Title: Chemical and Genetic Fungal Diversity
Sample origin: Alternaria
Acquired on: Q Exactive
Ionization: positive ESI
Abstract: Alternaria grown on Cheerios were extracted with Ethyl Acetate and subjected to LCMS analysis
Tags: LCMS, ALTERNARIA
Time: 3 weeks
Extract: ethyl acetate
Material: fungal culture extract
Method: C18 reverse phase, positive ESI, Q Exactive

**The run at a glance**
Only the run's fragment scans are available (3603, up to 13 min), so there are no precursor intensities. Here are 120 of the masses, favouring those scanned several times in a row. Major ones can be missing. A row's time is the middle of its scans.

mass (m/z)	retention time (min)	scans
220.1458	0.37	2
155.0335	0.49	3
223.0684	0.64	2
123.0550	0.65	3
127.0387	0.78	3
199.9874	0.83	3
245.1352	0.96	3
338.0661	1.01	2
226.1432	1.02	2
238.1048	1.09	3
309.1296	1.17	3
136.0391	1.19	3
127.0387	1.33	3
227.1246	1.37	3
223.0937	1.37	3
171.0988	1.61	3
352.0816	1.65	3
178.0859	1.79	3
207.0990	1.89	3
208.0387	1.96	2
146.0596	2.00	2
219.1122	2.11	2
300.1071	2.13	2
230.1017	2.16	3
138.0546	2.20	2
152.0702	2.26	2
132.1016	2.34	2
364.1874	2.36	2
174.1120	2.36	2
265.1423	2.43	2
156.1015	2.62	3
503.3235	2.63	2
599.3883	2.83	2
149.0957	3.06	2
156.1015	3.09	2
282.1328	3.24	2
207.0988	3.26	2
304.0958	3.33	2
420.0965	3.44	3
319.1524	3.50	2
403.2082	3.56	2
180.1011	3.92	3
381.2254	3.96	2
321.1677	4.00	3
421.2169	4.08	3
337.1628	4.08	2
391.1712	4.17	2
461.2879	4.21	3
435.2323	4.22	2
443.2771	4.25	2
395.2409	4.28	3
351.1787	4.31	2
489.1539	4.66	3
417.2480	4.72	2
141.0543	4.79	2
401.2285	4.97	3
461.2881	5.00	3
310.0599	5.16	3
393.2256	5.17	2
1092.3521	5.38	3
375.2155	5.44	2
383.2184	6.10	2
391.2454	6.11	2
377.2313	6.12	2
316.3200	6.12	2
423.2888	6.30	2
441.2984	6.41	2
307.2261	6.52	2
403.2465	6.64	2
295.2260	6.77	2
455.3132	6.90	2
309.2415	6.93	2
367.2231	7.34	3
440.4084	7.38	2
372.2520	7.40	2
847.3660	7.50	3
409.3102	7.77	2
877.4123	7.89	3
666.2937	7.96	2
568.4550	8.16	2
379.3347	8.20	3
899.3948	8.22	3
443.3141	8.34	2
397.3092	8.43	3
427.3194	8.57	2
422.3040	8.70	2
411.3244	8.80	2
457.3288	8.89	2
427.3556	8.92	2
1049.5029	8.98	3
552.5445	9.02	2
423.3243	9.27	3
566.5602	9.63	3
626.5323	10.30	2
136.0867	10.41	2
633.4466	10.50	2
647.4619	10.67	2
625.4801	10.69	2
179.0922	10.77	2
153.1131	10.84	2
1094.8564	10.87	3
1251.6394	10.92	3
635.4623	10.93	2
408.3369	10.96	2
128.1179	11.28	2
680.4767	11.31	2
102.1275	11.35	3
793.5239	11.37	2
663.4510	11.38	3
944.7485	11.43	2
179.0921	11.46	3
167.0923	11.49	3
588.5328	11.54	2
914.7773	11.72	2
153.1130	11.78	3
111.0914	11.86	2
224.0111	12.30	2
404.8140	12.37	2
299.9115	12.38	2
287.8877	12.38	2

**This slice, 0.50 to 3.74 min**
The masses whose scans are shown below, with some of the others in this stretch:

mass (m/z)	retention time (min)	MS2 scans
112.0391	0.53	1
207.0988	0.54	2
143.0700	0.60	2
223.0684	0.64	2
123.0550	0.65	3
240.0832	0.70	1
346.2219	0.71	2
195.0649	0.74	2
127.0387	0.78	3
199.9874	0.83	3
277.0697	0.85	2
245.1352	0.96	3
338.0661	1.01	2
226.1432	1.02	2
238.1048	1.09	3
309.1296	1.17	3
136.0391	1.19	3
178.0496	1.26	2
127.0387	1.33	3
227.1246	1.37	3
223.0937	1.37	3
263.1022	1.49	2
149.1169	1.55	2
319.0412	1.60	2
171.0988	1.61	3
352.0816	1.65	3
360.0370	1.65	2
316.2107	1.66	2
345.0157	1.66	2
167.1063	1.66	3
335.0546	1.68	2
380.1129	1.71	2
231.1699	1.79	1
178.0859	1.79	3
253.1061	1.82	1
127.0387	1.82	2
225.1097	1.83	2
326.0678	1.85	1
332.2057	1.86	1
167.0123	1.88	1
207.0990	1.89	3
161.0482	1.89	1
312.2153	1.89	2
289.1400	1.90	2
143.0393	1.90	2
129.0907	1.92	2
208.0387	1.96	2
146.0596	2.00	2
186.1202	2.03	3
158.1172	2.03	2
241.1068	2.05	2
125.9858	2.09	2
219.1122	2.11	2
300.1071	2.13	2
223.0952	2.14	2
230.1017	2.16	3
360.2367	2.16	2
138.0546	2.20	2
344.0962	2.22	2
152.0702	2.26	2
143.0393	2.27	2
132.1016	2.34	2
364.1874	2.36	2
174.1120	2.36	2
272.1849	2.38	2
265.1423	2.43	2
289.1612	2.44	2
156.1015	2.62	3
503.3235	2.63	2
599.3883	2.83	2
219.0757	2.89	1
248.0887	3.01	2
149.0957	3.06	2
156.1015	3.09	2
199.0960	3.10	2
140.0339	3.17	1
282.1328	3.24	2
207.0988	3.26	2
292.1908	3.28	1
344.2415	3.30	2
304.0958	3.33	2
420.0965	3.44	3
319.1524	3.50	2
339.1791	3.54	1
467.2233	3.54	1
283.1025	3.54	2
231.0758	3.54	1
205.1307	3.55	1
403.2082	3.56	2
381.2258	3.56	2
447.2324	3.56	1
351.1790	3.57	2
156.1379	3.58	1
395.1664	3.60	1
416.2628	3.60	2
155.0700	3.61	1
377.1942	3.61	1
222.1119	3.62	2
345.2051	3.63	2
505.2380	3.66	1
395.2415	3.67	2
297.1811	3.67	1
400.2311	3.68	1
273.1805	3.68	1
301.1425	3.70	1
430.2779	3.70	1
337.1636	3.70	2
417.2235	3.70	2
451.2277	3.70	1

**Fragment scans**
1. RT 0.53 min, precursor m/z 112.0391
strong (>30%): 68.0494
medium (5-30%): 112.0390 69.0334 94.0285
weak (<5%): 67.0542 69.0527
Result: Level 3: related to the [M+H]+ ion of 3-Furoic acid, O=C(O)c1ccoc1, with +HN -O (-0.9840 Da). (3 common, 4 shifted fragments) Likely C5H5NO2, observed as [M+H]+. Likely change: O replaced by NH (such as acid to amide). Treat the relationship as a lead only.
Annotated peaks:
  68.0494: C4H6N+
  69.0334: C4H5O+
  94.0285: C5H4NO+
  112.0390: C5H6NO2+ precursor

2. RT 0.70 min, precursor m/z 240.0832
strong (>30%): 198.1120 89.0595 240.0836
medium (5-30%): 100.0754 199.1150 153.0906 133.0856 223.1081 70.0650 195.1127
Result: By mass alone: 133.0856 C6H13O3+, 100.0754 C5H10NO+, 89.0595 C4H9O2+, 70.0650 C4H8N+. Often a marker: 89.0595 (polyethylene glycol unit); isomers are possible. No confident formula. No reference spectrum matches.

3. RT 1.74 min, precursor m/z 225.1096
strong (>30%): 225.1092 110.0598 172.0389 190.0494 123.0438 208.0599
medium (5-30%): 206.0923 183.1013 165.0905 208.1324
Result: Tentative composition C10H18NaO4+. This scan alone may not settle the call. Some main peaks are unassigned, so the spectrum may be mixed.

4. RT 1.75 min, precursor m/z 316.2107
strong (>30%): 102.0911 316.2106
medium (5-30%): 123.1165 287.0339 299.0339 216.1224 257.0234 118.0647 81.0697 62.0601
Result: [M+H]+ of C16H29NO5; a weak lead is COC(=O)CCC(=O)OCCN1C(C)(C)CC(O)CC1(C)C or something close to it.
Chance of each structure for C16H29NO5 [M+H]+:
  COC(=O)CCC(=O)OCCN1C(C)(C)CC(O)CC1(C)C, p=12%
  C=C(CC(=O)OC)OOCCN1C(C)(C)CC(O)CC1(C)C, p=3%
  something else, p=85%
Annotated peaks:
  62.0601: C2H8NO+
  81.0697: C6H9+
  102.0911: C5H12NO+
  118.0647: C8H8N+
  123.1165: C9H15+
  216.1224: C10H18NO4+
  316.2106: C16H30NO5+ precursor

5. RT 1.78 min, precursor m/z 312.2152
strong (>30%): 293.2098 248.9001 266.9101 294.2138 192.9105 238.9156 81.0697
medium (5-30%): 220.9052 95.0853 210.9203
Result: Tentative composition C17H30NO4+. This scan alone may not settle the call. Some main peaks are unassigned, so the spectrum may be mixed.

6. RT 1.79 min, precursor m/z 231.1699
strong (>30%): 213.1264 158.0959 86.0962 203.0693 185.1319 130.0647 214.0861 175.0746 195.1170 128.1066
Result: Tentative composition C11H23N2O3+. This scan alone may not settle the call.

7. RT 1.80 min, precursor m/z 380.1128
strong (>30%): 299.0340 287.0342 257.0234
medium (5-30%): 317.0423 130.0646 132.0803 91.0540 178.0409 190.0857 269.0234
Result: By mass alone: 132.0803 C9H10N+, 130.0646 C9H8N+, 91.0540 C7H7+. No confident formula. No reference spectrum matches.

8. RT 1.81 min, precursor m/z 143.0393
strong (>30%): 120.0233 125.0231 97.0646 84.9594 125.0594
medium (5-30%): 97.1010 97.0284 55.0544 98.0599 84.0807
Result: By mass alone: 98.0599 C5H8NO+, 97.0646 C6H9O+. No confident formula. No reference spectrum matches.

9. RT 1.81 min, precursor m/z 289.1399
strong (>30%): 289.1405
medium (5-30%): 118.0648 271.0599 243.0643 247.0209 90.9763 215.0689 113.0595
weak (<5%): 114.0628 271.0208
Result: By mass alone: 113.0595 C6H9O2+. No confident formula. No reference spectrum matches.

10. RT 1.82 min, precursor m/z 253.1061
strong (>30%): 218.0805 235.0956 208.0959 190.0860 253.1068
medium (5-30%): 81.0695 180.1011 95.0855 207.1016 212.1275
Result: Ion formula C13H17O5+; adduct and structure open.
Annotated peaks:
  81.0695: C6H9+
  95.0855: C7H11+
  207.1016: C12H15O3+
  235.0956: C13H15O4+
  253.1068: C13H17O5+ precursor

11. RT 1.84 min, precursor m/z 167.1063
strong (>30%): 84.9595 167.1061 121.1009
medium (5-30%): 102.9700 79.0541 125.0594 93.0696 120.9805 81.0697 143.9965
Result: Ion C10H15O2+, likely [M+H]+ of C10H14O2; structure open.

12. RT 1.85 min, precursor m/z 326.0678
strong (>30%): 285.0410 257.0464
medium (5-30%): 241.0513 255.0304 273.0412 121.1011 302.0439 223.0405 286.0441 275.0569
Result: Likely iron adduct ion: FeC13H20NO5+.

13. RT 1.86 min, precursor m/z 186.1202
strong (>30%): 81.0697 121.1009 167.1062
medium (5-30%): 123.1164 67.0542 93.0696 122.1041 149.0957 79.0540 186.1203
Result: Ion C10H17O3+, likely [M+H]+ of C10H16O3; structure open. The selected precursor is its M+1 isotope peak.

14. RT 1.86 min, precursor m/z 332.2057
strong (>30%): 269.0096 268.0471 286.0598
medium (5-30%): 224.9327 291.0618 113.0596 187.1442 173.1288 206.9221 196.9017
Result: Tentative composition C16H30NO6+. This scan alone may not settle the call. Some main peaks are unassigned, so the spectrum may be mixed.

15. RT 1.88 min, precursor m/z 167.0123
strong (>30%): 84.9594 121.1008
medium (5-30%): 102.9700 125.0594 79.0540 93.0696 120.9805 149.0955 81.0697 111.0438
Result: Likely calcium adduct ion: CaC5H7N2O2+. This scan alone may not settle the call.

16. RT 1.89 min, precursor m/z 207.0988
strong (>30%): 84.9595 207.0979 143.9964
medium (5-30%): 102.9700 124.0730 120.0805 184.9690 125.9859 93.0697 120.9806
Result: By mass alone: 93.0697 C7H9+. No confident formula. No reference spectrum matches.

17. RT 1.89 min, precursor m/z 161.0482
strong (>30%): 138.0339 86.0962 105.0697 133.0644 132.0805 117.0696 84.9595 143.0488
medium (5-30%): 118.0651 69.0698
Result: By mass alone: 69.0698 C5H9+. No confident formula. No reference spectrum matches.

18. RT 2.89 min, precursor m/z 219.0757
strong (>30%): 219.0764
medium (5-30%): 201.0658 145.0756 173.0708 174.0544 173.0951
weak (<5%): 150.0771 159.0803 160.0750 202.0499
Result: Ion C11H11N2O3+, likely [M+H]+ of C11H10N2O3; structure open.
Annotated peaks:
  145.0756: C9H9N2+
  160.0750: C10H10NO+
  173.0708: C10H9N2O+
  174.0544: C10H8NO2+
  201.0658: C11H9N2O2+
  202.0499: C11H8NO3+
  219.0764: C11H11N2O3+ precursor

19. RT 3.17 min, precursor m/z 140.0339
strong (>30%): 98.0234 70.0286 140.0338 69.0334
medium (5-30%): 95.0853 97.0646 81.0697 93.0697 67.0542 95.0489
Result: Ion formula C6H6NO3+; adduct and structure open.
Annotated peaks:
  69.0334: C4H5O+
  70.0286: C3H4NO+
  98.0234: C4H4NO2+
  140.0338: C6H6NO3+ precursor

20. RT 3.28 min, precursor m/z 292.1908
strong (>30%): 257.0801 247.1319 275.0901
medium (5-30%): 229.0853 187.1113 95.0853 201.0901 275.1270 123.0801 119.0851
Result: By mass alone: 123.0801 C8H11O+, 119.0851 C9H11+, 95.0853 C7H11+. No confident formula. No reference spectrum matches.

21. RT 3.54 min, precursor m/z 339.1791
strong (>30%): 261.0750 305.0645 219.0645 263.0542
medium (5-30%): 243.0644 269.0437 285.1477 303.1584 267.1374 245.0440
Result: Ion formula C18H27O6+; adduct and structure open. This scan alone may not settle the call. Some main peaks are unassigned, so the spectrum may be mixed.

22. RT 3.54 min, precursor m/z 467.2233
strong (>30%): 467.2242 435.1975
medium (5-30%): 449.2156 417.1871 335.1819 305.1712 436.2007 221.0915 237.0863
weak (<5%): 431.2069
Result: Ion C22H36NaO9+, likely [M+Na]+ of C22H36O9; structure open.
Annotated peaks:
  305.1712: C16H26NaO4+
  335.1819: C17H28NaO5+
  435.1975: C21H32NaO8+
  467.2242: C22H36NaO9+ precursor

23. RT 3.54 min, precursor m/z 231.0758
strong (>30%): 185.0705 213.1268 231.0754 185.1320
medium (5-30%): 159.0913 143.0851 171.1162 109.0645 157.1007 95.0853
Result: Ion formula C12H11N2O3+; adduct and structure open. This scan alone may not settle the call.

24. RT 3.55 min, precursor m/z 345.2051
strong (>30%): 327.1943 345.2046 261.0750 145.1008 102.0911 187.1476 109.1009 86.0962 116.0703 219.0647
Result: Losses from the precursor: H2O to 327.1943. By mass alone: 145.1008 C11H13+, 116.0703 C5H10NO2+, 109.1009 C8H13+, 102.0911 C5H12NO+, 86.0962 C5H12N+. Often a marker: 86.0962 (leucine or isoleucine immonium); isomers are possible. No confident formula. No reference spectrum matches.

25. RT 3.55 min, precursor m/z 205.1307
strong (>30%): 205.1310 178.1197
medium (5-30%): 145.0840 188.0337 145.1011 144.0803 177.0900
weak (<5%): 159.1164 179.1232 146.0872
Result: Tentative composition C10H18N2NaO+. This scan alone may not settle the call.
Annotated peaks:
  178.1197: C9H17NNaO+
  205.1310: C10H18N2NaO+ precursor

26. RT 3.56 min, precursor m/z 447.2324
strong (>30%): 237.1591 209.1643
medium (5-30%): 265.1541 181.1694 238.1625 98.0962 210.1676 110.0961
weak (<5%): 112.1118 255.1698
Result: Ranked ion formulas (unconfirmed): C20H35N2O9+ 0.62. If C20H35N2O9+: assigned ions: 265.1541 C14H21N2O3+, 237.1591 C13H21N2O2+, 209.1643 C12H21N2O+, 181.1694 C11H21N2+, 112.1118 C7H14N+, 110.0961 C7H12N+, 98.0962 C6H12N+. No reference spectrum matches.

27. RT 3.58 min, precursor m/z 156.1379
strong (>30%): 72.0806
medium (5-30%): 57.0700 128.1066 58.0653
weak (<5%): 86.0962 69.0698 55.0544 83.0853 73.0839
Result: Ion C9H18NO+, likely [M+H]+ of C9H17NO; structure open.
Annotated peaks:
  57.0700: C4H9+
  58.0653: C3H8N+
  69.0698: C5H9+
  72.0806: C4H10N+
  86.0962: C5H12N+
  128.1066: C7H14NO+

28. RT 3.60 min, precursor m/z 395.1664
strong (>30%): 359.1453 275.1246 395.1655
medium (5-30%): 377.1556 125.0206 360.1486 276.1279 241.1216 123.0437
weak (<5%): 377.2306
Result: Ion C18H28NaO8+, likely [M+Na]+ of C18H28O8; structure open.
Annotated peaks:
  123.0437: C7H7O2+
  125.0206: C4H6NaO3+
  241.1216: C16H17O2+
  275.1246: C14H20NaO4+
  377.1556: C18H26NaO7+
  395.1655: C18H28NaO8+ precursor

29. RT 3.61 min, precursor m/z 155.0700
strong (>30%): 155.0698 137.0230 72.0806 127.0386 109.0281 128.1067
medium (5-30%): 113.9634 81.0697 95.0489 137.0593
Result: Losses from the precursor: C2H4 to 127.0386, C2H6O to 109.0281, C2H4O2 to 95.0489, C2H2O3 to 81.0697. By mass alone: 127.0386 C6H7O3+, 109.0281 C6H5O2+, 95.0489 C6H7O+, 81.0697 C6H9+. No confident formula. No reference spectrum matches.

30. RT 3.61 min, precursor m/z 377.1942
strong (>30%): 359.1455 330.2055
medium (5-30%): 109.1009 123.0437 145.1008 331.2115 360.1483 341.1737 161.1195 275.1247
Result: Tentative composition C21H29O6+. This scan alone may not settle the call.

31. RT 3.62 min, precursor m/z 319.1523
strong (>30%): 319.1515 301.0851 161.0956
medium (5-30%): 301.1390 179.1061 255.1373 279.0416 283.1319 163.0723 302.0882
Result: Ion C18H23O5+, likely [M+H]+ of C18H22O5; structure open.

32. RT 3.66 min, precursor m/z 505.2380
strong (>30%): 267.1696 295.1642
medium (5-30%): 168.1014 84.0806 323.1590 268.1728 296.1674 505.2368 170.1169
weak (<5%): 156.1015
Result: By mass alone: 170.1169 C9H16NO2+, 84.0806 C5H10N+. Ranked ion formulas (unconfirmed): C23H41N2O6S2+ 0.28. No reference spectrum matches.

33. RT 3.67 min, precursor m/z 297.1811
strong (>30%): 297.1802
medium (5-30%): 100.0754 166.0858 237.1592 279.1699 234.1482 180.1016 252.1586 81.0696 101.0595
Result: Losses from the precursor: H2O to 279.1699, C2H4O2 to 237.1592. By mass alone: 101.0595 C5H9O2+, 100.0754 C5H10NO+, 81.0696 C6H9+. No confident formula. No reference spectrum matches.

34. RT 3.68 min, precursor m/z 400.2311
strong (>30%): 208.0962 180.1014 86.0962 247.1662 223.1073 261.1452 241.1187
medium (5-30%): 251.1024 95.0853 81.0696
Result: Tentative composition C20H34NO7+. This scan alone may not settle the call.
Annotated peaks:
  81.0696: C6H9+
  86.0962: C5H12N+
  95.0853: C7H11+
  180.1014: C10H14NO2+
  208.0962: C11H14NO3+

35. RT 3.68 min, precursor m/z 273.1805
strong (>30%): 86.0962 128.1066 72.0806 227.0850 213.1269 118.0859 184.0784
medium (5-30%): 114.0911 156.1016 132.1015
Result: Ion C13H25N2O4+, likely [M+H]+ of C13H24N2O4; structure open.
Chance of each structure for C13H24N2O4 [M+H]+:
  CC(=O)NC(CC(C)C)C(=O)NC(C(=O)O)C(C)C, p=5%
  CCC(C)C(NC(C)=O)C(=O)NC(C(=O)O)C(C)C (in silico), p=5%
  CC(=O)NC(C(=O)NC(CC(C)C)C(=O)O)C(C)C, p=4%
  something else, p=86%
Annotated peaks:
  72.0806: C4H10N+
  86.0962: C5H12N+
  114.0911: C6H12NO+
  118.0859: C5H12NO2+
  128.1066: C7H14NO+
  132.1015: C6H14NO2+
  156.1016: C8H14NO2+

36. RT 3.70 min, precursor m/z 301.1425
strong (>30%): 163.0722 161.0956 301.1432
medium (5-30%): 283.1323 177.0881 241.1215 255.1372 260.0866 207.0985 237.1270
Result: Ion formula C18H21O4+; adduct and structure open.

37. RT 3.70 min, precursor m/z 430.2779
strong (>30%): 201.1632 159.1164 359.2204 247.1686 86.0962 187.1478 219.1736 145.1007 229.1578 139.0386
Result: Tentative composition C22H40NO7+.
Annotated peaks:
  139.0386: C7H7O3+
  145.1007: C11H13+
  159.1164: C12H15+
  187.1478: C14H19+
  201.1632: C15H21+
  219.1736: C15H23O+
  229.1578: C16H21O+
  359.2204: C22H31O4+

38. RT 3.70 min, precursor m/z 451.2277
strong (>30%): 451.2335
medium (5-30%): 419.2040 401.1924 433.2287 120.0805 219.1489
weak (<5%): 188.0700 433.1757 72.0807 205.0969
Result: By mass alone: 120.0805 C8H10N+, 72.0807 C4H10N+. Often a marker: 120.0805 (phenylalanine immonium); isomers are possible. No confident formula. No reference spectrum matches.

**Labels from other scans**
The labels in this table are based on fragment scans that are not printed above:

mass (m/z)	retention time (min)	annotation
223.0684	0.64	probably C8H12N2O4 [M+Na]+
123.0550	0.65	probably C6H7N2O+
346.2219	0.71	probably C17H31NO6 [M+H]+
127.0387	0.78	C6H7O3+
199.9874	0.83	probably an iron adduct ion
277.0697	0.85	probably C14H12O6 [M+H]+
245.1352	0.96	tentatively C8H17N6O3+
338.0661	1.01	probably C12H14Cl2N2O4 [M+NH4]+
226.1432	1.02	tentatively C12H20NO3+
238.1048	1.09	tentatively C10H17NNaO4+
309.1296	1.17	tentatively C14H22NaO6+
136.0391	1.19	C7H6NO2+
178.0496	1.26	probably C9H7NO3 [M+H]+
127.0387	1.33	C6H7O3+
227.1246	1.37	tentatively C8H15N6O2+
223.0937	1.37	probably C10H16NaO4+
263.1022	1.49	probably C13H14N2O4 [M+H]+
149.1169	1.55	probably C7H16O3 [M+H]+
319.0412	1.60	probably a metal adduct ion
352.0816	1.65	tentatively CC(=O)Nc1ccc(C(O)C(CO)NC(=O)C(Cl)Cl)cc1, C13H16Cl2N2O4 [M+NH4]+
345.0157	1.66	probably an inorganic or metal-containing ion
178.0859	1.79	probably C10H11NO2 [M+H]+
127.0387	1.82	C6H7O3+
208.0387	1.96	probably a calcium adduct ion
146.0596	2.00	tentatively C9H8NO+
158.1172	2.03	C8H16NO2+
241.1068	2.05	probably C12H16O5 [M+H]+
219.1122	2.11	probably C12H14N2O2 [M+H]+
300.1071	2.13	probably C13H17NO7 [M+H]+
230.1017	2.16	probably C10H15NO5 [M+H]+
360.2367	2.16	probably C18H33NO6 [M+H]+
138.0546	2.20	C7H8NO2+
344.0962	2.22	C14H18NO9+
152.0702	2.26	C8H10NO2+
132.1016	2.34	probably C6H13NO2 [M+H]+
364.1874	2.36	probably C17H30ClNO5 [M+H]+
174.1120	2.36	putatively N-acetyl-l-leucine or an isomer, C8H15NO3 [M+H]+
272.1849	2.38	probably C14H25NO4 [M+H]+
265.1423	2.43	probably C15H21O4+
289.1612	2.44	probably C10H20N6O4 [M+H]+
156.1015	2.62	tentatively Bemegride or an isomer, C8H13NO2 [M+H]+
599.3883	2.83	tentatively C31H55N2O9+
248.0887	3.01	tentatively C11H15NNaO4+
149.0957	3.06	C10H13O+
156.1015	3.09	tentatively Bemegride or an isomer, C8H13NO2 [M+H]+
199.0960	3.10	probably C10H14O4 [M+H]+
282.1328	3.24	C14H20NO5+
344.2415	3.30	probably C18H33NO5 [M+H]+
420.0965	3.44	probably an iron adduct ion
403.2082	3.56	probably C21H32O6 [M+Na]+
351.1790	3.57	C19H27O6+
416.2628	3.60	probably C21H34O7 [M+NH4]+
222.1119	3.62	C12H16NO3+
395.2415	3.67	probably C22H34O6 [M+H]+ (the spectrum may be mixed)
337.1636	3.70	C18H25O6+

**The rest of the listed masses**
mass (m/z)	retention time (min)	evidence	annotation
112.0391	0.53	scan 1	probably C5H5NO2 [M+H]+
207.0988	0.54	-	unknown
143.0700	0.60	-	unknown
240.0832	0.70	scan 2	unknown
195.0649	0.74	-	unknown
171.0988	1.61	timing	probably [M+Na]+ of the molecule that gives 149.1169 (C7H16O3)
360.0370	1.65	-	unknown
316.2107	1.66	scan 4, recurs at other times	tentatively COC(=O)CCC(=O)OCCN1C(C)(C)CC(O)CC1(C)C or an isomer, C16H29NO5 [M+H]+, usually a lab contaminant (perhaps background, or a peak's tail)
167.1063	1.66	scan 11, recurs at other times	probably C10H14O2 [M+H]+ (perhaps background, or a peak's tail)
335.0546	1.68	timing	probably [M+H]+ of the molecule that gives 352.0816 (tentatively CC(=O)Nc1ccc(C(O)C(CO)NC(=O)C(Cl)Cl)cc1)
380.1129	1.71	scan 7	unknown
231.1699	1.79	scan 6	tentatively C11H23N2O3+
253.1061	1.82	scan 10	C13H17O5+
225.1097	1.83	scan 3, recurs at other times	tentatively C10H18NaO4+ (the spectrum may be mixed) (perhaps background, or a peak's tail)
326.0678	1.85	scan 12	probably an iron adduct ion
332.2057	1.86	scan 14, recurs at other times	tentatively C16H30NO6+ (the spectrum may be mixed) (perhaps background, or a peak's tail)
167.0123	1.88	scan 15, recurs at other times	probably a calcium adduct ion (perhaps background, or a peak's tail)
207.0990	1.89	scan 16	unknown
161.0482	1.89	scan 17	unknown
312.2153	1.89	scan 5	tentatively C17H30NO4+ (the spectrum may be mixed)
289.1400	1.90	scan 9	unknown
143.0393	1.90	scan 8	unknown
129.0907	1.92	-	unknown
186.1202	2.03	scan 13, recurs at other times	perhaps an isotope peak of C10H17O3+ (perhaps background, or a peak's tail)
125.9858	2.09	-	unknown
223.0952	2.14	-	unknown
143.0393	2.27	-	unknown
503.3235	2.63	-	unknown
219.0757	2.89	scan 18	probably C11H10N2O3 [M+H]+
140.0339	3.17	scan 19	C6H6NO3+
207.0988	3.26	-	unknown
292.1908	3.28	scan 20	unknown
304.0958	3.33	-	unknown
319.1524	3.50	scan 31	probably C18H22O5 [M+H]+
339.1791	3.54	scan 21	probably C18H27O6+ (the spectrum may be mixed)
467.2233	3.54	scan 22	probably C22H36O9 [M+Na]+
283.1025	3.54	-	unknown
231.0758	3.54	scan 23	probably C12H11N2O3+
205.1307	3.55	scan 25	tentatively C10H18N2NaO+
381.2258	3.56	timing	probably [M+H]+ of the molecule that gives 403.2082 (C21H32O6)
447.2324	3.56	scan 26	unknown
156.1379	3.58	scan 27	probably C9H17NO [M+H]+
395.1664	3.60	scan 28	probably C18H28O8 [M+Na]+
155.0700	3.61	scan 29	unknown
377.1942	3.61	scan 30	tentatively C21H29O6+
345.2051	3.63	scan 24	unknown
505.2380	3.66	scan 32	unknown
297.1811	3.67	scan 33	unknown
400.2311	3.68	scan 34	tentatively C20H34NO7+
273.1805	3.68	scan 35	probably C13H24N2O4 [M+H]+
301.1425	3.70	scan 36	probably C18H21O4+
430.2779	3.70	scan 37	tentatively C22H40NO7+
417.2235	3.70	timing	probably [M+Na]+ of the molecule that gives 395.2415 (C22H34O6)
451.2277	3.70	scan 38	unknown

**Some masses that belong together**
- At 1.55 min, 2 masses probably come from one molecule, C7H16O3: 149.1169 [M+H]+ and 171.0988 [M+Na]+.
- At 1.65 min, 2 masses probably come from one molecule, tentatively CC(=O)Nc1ccc(C(O)C(CO)NC(=O)C(Cl)Cl)cc1 (C13H16Cl2N2O4): 352.0816 [M+NH4]+ and 335.0546 [M+H]+.
- At 3.56 min, 2 masses probably come from one molecule, C21H32O6: 403.2082 [M+Na]+ and 381.2258 [M+H]+.
- At 3.67 min, 2 masses probably come from one molecule, C22H34O6: 395.2415 [M+H]+ and 417.2235 [M+Na]+.